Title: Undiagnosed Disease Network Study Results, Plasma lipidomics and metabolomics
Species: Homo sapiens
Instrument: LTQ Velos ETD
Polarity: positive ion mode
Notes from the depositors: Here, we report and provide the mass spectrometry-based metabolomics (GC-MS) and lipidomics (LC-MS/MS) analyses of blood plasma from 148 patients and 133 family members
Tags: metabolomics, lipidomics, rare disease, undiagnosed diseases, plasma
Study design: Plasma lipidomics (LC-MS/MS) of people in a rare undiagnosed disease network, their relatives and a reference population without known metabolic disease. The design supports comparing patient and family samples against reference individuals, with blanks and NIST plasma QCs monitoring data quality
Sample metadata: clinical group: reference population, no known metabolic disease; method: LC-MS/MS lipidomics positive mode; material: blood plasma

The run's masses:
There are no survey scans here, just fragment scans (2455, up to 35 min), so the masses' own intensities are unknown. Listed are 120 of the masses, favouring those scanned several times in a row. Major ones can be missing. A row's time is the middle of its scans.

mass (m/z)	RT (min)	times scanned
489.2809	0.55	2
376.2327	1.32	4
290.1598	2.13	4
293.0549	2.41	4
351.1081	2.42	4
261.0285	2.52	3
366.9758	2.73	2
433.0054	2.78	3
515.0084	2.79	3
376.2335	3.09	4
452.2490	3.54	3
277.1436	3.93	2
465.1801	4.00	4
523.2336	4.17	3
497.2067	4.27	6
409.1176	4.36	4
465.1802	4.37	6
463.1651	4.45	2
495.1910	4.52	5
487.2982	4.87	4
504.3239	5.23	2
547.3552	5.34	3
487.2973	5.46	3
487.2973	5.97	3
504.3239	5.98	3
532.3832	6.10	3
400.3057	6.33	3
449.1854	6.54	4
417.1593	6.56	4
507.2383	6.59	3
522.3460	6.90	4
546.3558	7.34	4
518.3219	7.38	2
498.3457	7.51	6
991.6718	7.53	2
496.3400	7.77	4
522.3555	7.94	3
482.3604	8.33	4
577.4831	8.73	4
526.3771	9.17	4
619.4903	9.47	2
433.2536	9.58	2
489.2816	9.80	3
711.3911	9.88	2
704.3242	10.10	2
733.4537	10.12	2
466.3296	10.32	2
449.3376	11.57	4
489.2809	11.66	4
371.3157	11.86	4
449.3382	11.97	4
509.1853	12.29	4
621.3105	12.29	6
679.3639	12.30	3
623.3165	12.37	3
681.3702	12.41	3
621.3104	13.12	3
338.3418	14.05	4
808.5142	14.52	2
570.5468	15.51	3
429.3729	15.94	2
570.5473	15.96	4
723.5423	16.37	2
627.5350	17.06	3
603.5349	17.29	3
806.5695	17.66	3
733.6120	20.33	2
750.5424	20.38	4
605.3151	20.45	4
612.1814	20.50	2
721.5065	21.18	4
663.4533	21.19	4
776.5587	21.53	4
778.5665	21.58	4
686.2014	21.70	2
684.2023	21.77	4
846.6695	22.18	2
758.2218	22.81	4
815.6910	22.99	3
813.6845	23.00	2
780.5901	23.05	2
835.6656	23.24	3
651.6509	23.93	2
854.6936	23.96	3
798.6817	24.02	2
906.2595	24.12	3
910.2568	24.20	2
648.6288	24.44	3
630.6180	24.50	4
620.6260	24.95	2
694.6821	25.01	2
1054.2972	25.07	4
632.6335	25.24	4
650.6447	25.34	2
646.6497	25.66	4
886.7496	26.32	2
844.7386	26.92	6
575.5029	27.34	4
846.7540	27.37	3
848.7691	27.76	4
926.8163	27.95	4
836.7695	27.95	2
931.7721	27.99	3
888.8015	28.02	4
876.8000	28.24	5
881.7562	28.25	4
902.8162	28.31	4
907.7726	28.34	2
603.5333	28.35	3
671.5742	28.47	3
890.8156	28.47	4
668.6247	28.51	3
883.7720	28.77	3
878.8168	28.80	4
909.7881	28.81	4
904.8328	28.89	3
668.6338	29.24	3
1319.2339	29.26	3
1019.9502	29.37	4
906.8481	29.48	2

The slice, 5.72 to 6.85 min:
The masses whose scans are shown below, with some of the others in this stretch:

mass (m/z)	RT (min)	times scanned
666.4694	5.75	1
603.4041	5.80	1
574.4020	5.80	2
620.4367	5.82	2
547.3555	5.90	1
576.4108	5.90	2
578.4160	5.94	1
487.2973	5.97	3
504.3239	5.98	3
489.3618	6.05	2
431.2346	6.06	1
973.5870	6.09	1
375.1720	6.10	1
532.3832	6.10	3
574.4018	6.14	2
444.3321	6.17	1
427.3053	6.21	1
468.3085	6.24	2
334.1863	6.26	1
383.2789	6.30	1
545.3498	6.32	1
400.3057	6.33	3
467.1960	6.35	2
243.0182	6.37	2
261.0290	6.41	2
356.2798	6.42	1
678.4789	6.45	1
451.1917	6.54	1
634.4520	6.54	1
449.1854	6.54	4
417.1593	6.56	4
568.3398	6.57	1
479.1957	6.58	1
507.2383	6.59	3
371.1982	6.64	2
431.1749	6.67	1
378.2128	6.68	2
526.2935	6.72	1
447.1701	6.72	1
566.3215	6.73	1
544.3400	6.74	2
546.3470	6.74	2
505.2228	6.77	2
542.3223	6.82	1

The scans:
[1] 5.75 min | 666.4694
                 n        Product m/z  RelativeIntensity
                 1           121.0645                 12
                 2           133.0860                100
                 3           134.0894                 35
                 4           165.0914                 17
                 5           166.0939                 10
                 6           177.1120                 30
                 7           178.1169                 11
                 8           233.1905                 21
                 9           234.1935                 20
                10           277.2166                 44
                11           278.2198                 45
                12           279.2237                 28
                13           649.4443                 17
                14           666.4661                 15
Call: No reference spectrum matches. No formula scored well. Precursor loses NH3 to 649.4443. By mass alone: 165.0914 C10H13O2+, 133.0860 C6H13O3+. Commonly read as 133.0860 (polyethylene glycol unit), though other structures fit.

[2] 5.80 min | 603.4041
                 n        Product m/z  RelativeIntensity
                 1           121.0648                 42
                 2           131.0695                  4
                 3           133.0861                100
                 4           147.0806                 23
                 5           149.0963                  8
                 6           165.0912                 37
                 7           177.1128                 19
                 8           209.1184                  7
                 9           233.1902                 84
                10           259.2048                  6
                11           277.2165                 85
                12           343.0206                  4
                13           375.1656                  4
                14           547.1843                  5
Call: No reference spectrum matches. Tentative formulas, best first: C39H55O5+ 0.78. The first would be C39H54O5 as [M+H]+. Under C39H55O5+: assigned product ions: 277.2165 C18H29O2+, 233.1902 C16H25O+, 209.1184 C12H17O3+, 165.0912 C10H13O2+, 149.0963 C10H13O+, 147.0806 C10H11O+, 131.0695 C6H11O3+, 121.0648 C8H9O+.

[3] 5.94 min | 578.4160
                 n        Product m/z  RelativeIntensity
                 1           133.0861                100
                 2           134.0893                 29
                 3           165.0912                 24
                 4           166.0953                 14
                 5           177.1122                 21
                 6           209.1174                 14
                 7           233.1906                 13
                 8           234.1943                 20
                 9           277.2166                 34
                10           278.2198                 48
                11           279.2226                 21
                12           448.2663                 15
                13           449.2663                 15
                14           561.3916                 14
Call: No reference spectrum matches. Tentative formulas, best first: C32H56N3O6+ 0.72. Under C32H56N3O6+: peaks explained: 561.3916 C32H53N2O6+, 449.2663 C24H37N2O6+, 277.2166 C18H29O2+, 233.1906 C16H25O+, 209.1174 C12H17O3+, 165.0912 C10H13O2+. Precursor loses NH3 to 561.3916.

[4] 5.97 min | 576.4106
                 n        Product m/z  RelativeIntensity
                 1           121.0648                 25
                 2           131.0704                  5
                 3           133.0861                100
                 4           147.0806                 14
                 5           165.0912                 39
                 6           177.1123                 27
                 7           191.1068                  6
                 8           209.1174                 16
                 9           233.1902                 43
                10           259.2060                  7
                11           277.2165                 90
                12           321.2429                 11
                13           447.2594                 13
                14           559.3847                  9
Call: [M+NH4]+ of C30H54O9; best candidate, uncertain: Anapoe-X-114, CC(C)(C)CC(C)(C)c1ccc(OCCOCCOCCOCCOCCOCCOCCOCCO)cc1.
Assigned peaks:
- 121.0648 = C8H9O+
- 131.0704 = C6H11O3+
- 133.0861 = C6H13O3+
- 147.0806 = C10H11O+
- 165.0912 = C10H13O2+
- 177.1123 = C8H17O4+
- 191.1068 = C12H15O2+
- 209.1174 = C12H17O3+
- 233.1902 = C16H25O+
- 259.2060 = C18H27O+
- 277.2165 = C18H29O2+
- 447.2594 = C22H39O9+
- 559.3847 = C30H55O9+ loss of NH3
Chance of each structure for C30H54O9 [M+NH4]+:
- Anapoe-X-114, CC(C)(C)CC(C)(C)c1ccc(OCCOCCOCCOCCOCCOCCOCCOCCO)cc1 (0.61)
- other (0.39)

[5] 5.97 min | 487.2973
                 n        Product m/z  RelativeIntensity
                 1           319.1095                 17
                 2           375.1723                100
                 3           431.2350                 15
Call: [M+H]+ of C29H43O4P; best candidate, uncertain: CC(C)(C)c1cc2c(c(C(C)(C)C)c1)OP(=O)(O)Oc1c(cc(C(C)(C)C)cc1C(C)(C)C)C2.
Assigned peaks:
- 319.1095 = C17H20O4P+
- 375.1723 = C21H28O4P+
- 431.2350 = C25H36O4P+ loss of C4H8
Chance of each structure for C29H43O4P [M+H]+:
- CC(C)(C)c1cc2c(c(C(C)(C)C)c1)OP(=O)(O)Oc1c(cc(C(C)(C)C)cc1C(C)(C)C)C2 (0.53)
- CC(C)(C)c1ccc2c(C(C)(C)C)c1Cc1c(C(C)(C)C)ccc(c1C(C)(C)C)OP(=O)(O)O2 (0.04)
- COP1(=O)Oc2c(cc(C(C)(C)C)cc2C(C)(C)C)-c2cc(C(C)(C)C)cc(C(C)(C)C)c2O1 (0.04)
- CC(C)(C)c1cc2c(c(C(C)(C)C)c1)Cc1c(cc(C(C)(C)C)cc1C(C)(C)C)OP(=O)(O)O2 (0.04)
- other (0.35)

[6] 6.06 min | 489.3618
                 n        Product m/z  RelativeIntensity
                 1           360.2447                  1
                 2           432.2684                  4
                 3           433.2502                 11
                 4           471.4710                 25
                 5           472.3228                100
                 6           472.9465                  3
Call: Best ion formula, uncertain: C26H50NO7+. What was isolated is the M+1 isotope of that ion.

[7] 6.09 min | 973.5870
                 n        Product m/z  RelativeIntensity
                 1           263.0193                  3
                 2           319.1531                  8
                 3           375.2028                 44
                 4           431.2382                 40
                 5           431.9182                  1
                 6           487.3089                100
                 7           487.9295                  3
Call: Best ion formula, uncertain: C58H87O8P2+. This scan alone may not settle the call.
Assigned peaks:
- 431.2382 = C32H31O+
- 487.3089 = C26H49O4P2+

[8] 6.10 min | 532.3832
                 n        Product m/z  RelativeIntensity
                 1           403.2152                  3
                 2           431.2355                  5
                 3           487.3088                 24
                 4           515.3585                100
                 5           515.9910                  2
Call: [M+NH4]+ of C28H50O8; best candidate, uncertain: CC(C)(C)CC(C)(C)c1ccc(OCCOCCOCCOCCOCCOCCOCCO)cc1. Likely class: Benzene and substituted derivatives. This scan alone may not settle the call.
Assigned peaks:
- 515.3585 = C28H51O8+ loss of NH3
Chance of each structure for C28H50O8 [M+NH4]+:
- CC(C)(C)CC(C)(C)c1ccc(OCCOCCOCCOCCOCCOCCOCCO)cc1 (0.68)
- other (0.32)

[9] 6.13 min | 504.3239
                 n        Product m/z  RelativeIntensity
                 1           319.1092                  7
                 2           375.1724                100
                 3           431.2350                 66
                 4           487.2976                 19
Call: Appears at about the same time as scan 5, and together they fit one molecule, C29H43O4P, as [M+H]+ there and [M+NH4]+ here. So this ion is probably C29H47NO4P+.
Assigned peaks:
- 319.1092 = C17H20O4P+
- 375.1724 = C21H28O4P+
- 431.2350 = C25H36O4P+ loss of C4H11N
- 487.2976 = C29H44O4P+ loss of NH3
Chance of each structure for C29H43O4P [M+NH4]+:
- CC(C)(C)c1cc2c(c(C(C)(C)C)c1)OP(=O)(O)Oc1c(cc(C(C)(C)C)cc1C(C)(C)C)C2 (0.47)
- other (0.53)

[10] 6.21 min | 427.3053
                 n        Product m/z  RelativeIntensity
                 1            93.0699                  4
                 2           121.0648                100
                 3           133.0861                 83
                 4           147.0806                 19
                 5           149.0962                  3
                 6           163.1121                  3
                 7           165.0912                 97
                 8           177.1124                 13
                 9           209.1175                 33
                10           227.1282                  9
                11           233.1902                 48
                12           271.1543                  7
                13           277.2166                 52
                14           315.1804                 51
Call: [M+H]+ of C24H42O6; best candidate, uncertain: CC(C)(C)CC(C)(C)c1ccc(OCCOCCOCCOCCOCCO)cc1.
Assigned peaks:
- 93.0699 = C7H9+
- 121.0648 = C8H9O+
- 147.0806 = C10H11O+
- 165.0912 = C10H13O2+
- 209.1175 = C12H17O3+
- 227.1282 = C12H19O4+
- 233.1902 = C16H25O+
- 271.1543 = C14H23O5+
- 277.2166 = C18H29O2+
- 315.1804 = C16H27O6+
Chance of each structure for C24H42O6 [M+H]+:
- CC(C)(C)CC(C)(C)c1ccc(OCCOCCOCCOCCOCCO)cc1 (0.69)
- CCCCCC(C)(C)c1ccc(OCCOCCOCCOCCOCCO)cc1 (0.04)
- other (0.27)

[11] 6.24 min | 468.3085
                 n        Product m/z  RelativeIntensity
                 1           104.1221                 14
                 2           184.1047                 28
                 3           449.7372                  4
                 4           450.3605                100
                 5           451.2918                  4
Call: Composition C22H47NO7P+; not identified further. This scan alone may not settle the call. Much of the strong signal is not assigned to this ion.

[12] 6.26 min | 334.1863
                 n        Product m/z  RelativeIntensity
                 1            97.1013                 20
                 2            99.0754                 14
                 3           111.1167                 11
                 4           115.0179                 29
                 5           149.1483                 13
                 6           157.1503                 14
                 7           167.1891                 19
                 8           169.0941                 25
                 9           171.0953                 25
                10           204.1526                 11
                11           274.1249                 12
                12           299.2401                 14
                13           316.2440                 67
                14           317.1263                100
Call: Composition C15H28NO7+; not identified further. This scan alone may not settle the call.

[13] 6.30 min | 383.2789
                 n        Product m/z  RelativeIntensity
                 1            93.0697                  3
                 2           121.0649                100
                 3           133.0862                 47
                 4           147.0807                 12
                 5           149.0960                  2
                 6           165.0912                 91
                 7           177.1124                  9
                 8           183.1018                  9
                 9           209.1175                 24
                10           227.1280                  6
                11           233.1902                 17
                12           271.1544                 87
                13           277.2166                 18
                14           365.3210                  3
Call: [M+H]+ of C22H38O5, probably Triton X-45(n=4), CC(C)(C)CC(C)(C)c1ccc(OCCOCCOCCOCCO)cc1. Likely class: Benzene and substituted derivatives.
Assigned peaks:
- 121.0649 = C8H9O+
- 147.0807 = C10H11O+
- 165.0912 = C10H13O2+
- 183.1018 = C10H15O3+
- 209.1175 = C12H17O3+
- 227.1280 = C12H19O4+
- 233.1902 = C16H25O+ from *CCOc1ccc(C(C)(C)CC(C)(C)C)cc1
- 271.1544 = C14H23O5+ from *c1ccc(OCCOCCOCCOCCO)cc1
- 277.2166 = C18H29O2+ from *CCOCCOc1ccc(C(C)(C)CC(C)(C)C)cc1
Chance of each structure for C22H38O5 [M+H]+:
- Triton X-45(n=4), CC(C)(C)CC(C)(C)c1ccc(OCCOCCOCCOCCO)cc1 (0.75)
- other (0.25)

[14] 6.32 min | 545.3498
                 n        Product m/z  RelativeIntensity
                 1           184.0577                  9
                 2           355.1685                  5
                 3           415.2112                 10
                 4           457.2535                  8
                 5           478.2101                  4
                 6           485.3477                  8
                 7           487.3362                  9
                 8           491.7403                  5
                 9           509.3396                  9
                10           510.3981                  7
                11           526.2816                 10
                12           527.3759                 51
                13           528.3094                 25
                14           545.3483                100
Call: Best ion formula, uncertain: C31H50N2O4P+. Another ion of the same compound would help confirm this.

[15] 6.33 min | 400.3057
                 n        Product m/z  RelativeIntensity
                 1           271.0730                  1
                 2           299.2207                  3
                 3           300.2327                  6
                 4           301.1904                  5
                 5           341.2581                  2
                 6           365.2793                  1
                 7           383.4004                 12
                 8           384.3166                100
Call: Best ion formula, uncertain: C22H42NO5+. Much of the strong signal is not assigned to this ion.

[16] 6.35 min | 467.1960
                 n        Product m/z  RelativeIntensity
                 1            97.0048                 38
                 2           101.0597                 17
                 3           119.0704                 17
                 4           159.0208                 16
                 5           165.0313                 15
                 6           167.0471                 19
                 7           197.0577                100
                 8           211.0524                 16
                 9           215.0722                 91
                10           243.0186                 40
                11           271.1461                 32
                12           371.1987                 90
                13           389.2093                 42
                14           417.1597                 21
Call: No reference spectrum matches. No formula scored well. By mass alone: 119.0704 C5H11O3+, 101.0597 C5H9O2+.

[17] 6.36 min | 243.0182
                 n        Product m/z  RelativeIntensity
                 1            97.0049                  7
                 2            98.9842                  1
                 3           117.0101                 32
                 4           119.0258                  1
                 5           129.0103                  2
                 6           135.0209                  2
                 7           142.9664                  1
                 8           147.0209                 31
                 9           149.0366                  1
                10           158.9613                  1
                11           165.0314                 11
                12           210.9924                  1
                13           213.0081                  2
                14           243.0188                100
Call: Reads as calcium adduct ion (CaC9H10NO3Na+).

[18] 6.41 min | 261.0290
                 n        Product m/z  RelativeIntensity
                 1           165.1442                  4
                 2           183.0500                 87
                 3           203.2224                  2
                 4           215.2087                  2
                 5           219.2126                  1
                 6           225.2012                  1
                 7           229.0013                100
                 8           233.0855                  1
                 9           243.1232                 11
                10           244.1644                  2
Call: Reads as metal adduct ion. This scan alone may not settle the call.

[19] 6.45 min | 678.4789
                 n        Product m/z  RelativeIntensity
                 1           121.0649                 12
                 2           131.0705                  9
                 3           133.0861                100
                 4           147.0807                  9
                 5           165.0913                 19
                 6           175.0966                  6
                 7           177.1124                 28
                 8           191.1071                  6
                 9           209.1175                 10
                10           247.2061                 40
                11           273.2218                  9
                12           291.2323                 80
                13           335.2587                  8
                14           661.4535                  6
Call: [M+NH4]+ of C35H64O11; a weak lead is CCCCCCCCCc1ccc(OCCOCCOCCOCCOCCOCCOCCOCCOCCOCCO)cc1 or something close to it. Likely class: Phenol ethers.
Assigned peaks:
- 121.0649 = C8H9O+
- 131.0705 = C6H11O3+
- 133.0861 = C6H13O3+
- 147.0807 = C10H11O+
- 165.0913 = C10H13O2+
- 175.0966 = C8H15O4+
- 177.1124 = C8H17O4+
- 191.1071 = C12H15O2+
- 209.1175 = C12H17O3+
- 247.2061 = C17H27O+
- 273.2218 = C19H29O+
- 291.2323 = C19H31O2+
- 335.2587 = C21H35O3+
- 661.4535 = C35H65O11+ loss of NH3
Chance of each structure for C35H64O11 [M+NH4]+:
- CCCCCCCCCc1ccc(OCCOCCOCCOCCOCCOCCOCCOCCOCCOCCO)cc1 (0.34)
- CC(C)CC(C)CC(C)c1ccc(OCCOCCOCCOCCOCCOCCOCCOCCOCCOCCO)cc1 (0.06)
- CCC(C)CCC(CC)c1ccc(OCCOCCOCCOCCOCCOCCOCCOCCOCCOCCO)cc1 (0.06)
- CCCCCCC(C)(C)c1ccc(OCCOCCOCCOCCOCCOCCOCCOCCOCCOCCO)cc1 (0.04)
- CC(C)CCCCCCc1ccc(OCCOCCOCCOCCOCCOCCOCCOCCOCCOCCO)cc1 (0.03)
- other (0.47)

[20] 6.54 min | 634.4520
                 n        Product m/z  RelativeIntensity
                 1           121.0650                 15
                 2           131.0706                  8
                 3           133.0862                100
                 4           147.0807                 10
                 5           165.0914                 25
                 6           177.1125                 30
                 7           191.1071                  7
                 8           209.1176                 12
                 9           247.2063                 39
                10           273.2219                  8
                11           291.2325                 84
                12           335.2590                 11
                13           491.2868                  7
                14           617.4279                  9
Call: [M+NH4]+ of C33H60O10; best candidate, uncertain: Nonoxynol-9, CCCCCCCCCc1ccc(OCCOCCOCCOCCOCCOCCOCCOCCOCCO)cc1.
Assigned peaks:
- 121.0650 = C8H9O+
- 131.0706 = C6H11O3+
- 133.0862 = C6H13O3+
- 147.0807 = C10H11O+
- 165.0914 = C10H13O2+
- 177.1125 = C8H17O4+
- 191.1071 = C12H15O2+
- 209.1176 = C12H17O3+
- 247.2063 = C17H27O+
- 273.2219 = C19H29O+
- 291.2325 = C19H31O2+
- 335.2590 = C21H35O3+
- 491.2868 = C24H43O10+
- 617.4279 = C33H61O10+ loss of NH3
Chance of each structure for C33H60O10 [M+NH4]+:
- Nonoxynol-9, CCCCCCCCCc1ccc(OCCOCCOCCOCCOCCOCCOCCOCCOCCO)cc1 (0.52)
- CCC(C)CCC(CC)c1ccc(OCCOCCOCCOCCOCCOCCOCCOCCOCCO)cc1 (0.07)
- CCC(C)CC(C)(CC)c1ccc(OCCOCCOCCOCCOCCOCCOCCOCCOCCO)cc1 (0.06)
- CCCCCCC(C)(C)c1ccc(OCCOCCOCCOCCOCCOCCOCCOCCOCCO)cc1 (0.05)
- other (0.30)

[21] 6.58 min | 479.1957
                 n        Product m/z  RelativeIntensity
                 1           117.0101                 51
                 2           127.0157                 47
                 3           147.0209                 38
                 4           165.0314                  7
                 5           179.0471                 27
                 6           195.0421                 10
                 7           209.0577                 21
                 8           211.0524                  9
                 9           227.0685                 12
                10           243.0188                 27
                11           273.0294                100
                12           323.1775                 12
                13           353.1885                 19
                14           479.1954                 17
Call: C21H37O8P2+; most likely C21H36O8P2 as [M+H]+. No structure assigned.
Assigned peaks:
- 127.0157 = C2H8O4P+
- 147.0209 = C5H8O3P+
- 165.0314 = C5H10O4P+
- 179.0471 = C6H12O4P+
- 195.0421 = C6H12O5P+
- 209.0577 = C7H14O5P+
- 211.0524 = C10H12O3P+
- 243.0188 = C6H13O6P2+
- 273.0294 = C7H15O7P2+
- 323.1775 = C18H28O3P+
- 353.1885 = C19H30O4P+
- 479.1954 = precursor
Chance of each structure for C21H36O8P2 [M+H]+:
- COP(=O)(OC)OCC1(CO)COP(Oc2ccc(C(C)(C)C)cc2C(C)(C)C)OC1 (in silico) (0.13)
- other (0.87)

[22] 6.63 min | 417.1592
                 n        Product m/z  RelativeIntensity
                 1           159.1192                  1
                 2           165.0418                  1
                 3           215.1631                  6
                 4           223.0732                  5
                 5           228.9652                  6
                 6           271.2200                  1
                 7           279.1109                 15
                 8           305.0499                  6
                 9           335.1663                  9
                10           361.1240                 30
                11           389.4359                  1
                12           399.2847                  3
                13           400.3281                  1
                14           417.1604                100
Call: Best ion formula, uncertain: C19H31O6P2+. This scan alone may not settle the call.

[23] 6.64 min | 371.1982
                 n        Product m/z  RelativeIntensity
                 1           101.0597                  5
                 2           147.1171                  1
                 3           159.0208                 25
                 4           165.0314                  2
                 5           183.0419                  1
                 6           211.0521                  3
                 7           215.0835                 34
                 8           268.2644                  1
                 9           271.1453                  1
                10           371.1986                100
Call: Reads as metal adduct ion.

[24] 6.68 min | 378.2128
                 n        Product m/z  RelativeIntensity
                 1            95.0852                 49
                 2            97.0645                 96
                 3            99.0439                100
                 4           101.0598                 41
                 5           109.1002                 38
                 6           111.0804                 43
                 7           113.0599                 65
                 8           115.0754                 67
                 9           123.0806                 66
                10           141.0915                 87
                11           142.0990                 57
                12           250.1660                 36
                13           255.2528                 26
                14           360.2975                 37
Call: Best ion formula, uncertain: C17H32NO8+. The call may need more than this one scan.
Assigned peaks:
- 95.0852 = C7H11+
- 97.0645 = C6H9O+
- 99.0439 = C5H7O2+
- 101.0598 = C5H9O2+
- 111.0804 = C7H11O+
- 113.0599 = C6H9O2+
- 115.0754 = C6H11O2+
- 123.0806 = C8H11O+
- 141.0915 = C8H13O2+
- 250.1660 = C11H24NO5+

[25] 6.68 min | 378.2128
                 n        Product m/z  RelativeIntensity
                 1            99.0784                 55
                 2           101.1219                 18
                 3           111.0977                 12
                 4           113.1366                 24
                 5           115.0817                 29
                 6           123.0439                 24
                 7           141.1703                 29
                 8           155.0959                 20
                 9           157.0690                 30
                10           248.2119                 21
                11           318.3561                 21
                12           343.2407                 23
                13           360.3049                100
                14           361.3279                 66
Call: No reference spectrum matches. No formula scored well. By mass alone: 123.0439 C7H7O2+.

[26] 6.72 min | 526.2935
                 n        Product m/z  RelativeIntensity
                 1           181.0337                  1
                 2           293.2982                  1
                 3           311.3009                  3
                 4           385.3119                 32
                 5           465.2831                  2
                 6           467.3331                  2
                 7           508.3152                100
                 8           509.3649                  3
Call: Best ion formula, uncertain: C30H36N7O2+. This scan alone may not settle the call. Much of the strong signal is not assigned to this ion.

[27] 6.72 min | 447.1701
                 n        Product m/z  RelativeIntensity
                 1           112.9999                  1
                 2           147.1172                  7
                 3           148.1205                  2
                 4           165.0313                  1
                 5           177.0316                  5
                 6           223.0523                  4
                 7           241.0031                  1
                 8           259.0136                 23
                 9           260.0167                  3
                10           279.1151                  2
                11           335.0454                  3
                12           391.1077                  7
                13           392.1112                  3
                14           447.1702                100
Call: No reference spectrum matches. No formula scored well. Precursor loses C4H8 to 391.1077. By mass alone: 147.1172 C11H15+.

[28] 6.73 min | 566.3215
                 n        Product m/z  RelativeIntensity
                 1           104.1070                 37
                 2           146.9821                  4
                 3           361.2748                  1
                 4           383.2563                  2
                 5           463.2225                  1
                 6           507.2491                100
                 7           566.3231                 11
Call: Probably LPC 20:4, C28H50NO7P, as [M+Na]+.
Assigned peaks:
- 104.1070 = C5H14NO+
- 146.9821 = C2H5NaO4P+
- 507.2491 = C25H41NaO7P+ loss of C3H9N
- 566.3231 = precursor

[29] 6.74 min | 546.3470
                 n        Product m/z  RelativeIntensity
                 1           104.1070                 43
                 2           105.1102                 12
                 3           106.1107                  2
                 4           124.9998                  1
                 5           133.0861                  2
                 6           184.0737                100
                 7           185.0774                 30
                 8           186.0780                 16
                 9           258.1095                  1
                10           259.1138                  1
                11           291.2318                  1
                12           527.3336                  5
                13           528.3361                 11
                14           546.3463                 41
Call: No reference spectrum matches. No formula scored well. Precursor loses H2O to 528.3361. By mass alone: 104.1070 C5H14NO+. Commonly read as 104.1070 (choline), though other structures fit.

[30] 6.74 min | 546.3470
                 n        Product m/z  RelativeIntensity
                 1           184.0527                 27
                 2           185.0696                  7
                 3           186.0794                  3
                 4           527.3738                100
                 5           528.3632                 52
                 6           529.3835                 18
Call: Best ion formula, uncertain: C28H51NO7P+. What was isolated is the M+2 isotope of that ion.

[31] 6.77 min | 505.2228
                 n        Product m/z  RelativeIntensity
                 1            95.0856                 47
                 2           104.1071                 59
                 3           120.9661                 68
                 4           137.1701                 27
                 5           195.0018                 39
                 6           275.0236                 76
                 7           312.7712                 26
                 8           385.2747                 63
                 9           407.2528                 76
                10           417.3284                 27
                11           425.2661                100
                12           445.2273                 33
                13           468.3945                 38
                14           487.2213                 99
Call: Best ion formula, uncertain: C25H38NaO7S+.

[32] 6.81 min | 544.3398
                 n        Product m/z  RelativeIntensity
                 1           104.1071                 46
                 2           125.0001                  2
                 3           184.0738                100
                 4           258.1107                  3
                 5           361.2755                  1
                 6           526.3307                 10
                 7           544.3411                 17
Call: Elutes with scan 28, and together they fit one molecule, C28H50NO7P, as [M+Na]+ there and [M+H]+ here. LPC 20:4, C28H50NO7P, [M+H]+; lysophosphatidylcholine by its class-specific fragments.
Assigned peaks:
- 104.1071 = C5H14NO+
- 184.0738 = C5H15NO4P+
- 526.3307 = C28H49NO6P+ loss of H2O
- 544.3411 = precursor

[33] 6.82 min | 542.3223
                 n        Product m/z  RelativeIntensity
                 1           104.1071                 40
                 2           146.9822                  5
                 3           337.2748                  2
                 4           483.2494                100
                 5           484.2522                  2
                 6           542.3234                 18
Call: C26H50NNaO7P+; most likely C26H50NO7P as [M+Na]+. No structure assigned.
Assigned peaks:
- 104.1071 = C5H14NO+
- 146.9822 = C2H5NaO4P+
- 483.2494 = C23H41NaO7P+ loss of C3H9N
- 542.3234 = precursor

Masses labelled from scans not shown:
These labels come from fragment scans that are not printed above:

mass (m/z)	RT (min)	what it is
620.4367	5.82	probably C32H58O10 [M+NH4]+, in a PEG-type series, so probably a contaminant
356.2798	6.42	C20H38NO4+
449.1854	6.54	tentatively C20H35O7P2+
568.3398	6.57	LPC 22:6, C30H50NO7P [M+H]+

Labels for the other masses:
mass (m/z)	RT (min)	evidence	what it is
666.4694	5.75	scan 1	unknown
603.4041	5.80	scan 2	unknown
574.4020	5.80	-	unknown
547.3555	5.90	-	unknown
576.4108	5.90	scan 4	tentatively Anapoe-X-114, C30H54O9 [M+NH4]+, usually a lab contaminant
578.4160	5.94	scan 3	unknown
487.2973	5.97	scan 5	tentatively CC(C)(C)c1cc2c(c(C(C)(C)C)c1)OP(=O)(O)Oc1c(cc(C(C)(C)C)cc1C(C)(C)C)C2, C29H43O4P [M+H]+, usually a lab contaminant
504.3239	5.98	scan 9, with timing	probably [M+NH4]+ of the molecule that gives 487.2973 (C29H43O4P), usually a lab contaminant
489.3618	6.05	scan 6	perhaps an isotope peak of C26H50NO7+
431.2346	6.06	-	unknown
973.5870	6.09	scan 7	tentatively C58H87O8P2+
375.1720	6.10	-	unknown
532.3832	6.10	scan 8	tentatively CC(C)(C)CC(C)(C)c1ccc(OCCOCCOCCOCCOCCOCCOCCO)cc1, C28H50O8 [M+NH4]+, usually a lab contaminant
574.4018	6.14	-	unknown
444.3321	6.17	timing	probably [M+NH4]+ of the molecule that gives 427.3053 (tentatively CC(C)(C)CC(C)(C)c1ccc(OCCOCCOCCOCCOCCO)cc1), usually a lab contaminant
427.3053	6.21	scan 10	tentatively CC(C)(C)CC(C)(C)c1ccc(OCCOCCOCCOCCOCCO)cc1, C24H42O6 [M+H]+, usually a lab contaminant
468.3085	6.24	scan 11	probably C22H47NO7P+ (the spectrum may be mixed)
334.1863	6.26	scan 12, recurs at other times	probably C15H28NO7+ (perhaps background, or a peak's tail)
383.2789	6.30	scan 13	likely Triton X-45(n=4), C22H38O5 [M+H]+, usually a lab contaminant
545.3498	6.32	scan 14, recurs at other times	tentatively C31H50N2O4P+ (perhaps background, or a peak's tail)
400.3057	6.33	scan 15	tentatively C22H42NO5+ (the spectrum may be mixed)
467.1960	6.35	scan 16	unknown
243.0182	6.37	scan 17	probably a calcium adduct ion
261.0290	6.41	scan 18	probably a metal adduct ion
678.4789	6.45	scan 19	tentatively CCCCCCCCCc1ccc(OCCOCCOCCOCCOCCOCCOCCOCCOCCOCCO)cc1 or an isomer, C35H64O11 [M+NH4]+, usually a lab contaminant
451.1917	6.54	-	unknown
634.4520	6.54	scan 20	tentatively Nonoxynol-9, C33H60O10 [M+NH4]+, usually a lab contaminant
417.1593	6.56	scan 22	tentatively C19H31O6P2+
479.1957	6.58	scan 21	probably C21H36O8P2 [M+H]+
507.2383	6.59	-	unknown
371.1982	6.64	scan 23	probably a metal adduct ion
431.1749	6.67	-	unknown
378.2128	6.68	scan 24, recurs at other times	tentatively C17H32NO8+ (perhaps background, or a peak's tail)
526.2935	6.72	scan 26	tentatively C30H36N7O2+ (the spectrum may be mixed)
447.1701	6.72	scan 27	unknown
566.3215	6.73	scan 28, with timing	probably [M+Na]+ of the molecule that gives 544.3400 (LPC 20:4)
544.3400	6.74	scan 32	LPC 20:4, C28H50NO7P [M+H]+
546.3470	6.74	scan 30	perhaps an isotope peak of C28H51NO7P+
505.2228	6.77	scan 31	tentatively C25H38NaO7S+
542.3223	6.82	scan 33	probably C26H50NO7P [M+Na]+

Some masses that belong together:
- At 5.97 min, 2 masses probably come from one molecule, tentatively CC(C)(C)c1cc2c(c(C(C)(C)C)c1)OP(=O)(O)Oc1c(cc(C(C)(C)C)cc1C(C)(C)C)C2 (C29H43O4P), usually a lab contaminant: 487.2973 [M+H]+ and 504.3239 [M+NH4]+.
- At 6.21 min, 2 masses probably come from one molecule, tentatively CC(C)(C)CC(C)(C)c1ccc(OCCOCCOCCOCCOCCO)cc1 (C24H42O6), usually a lab contaminant: 427.3053 [M+H]+ and 444.3321 [M+NH4]+.
- At 6.74 min, 2 masses probably come from one molecule, LPC 20:4 (C28H50NO7P): 544.3400 [M+H]+ and 566.3215 [M+Na]+.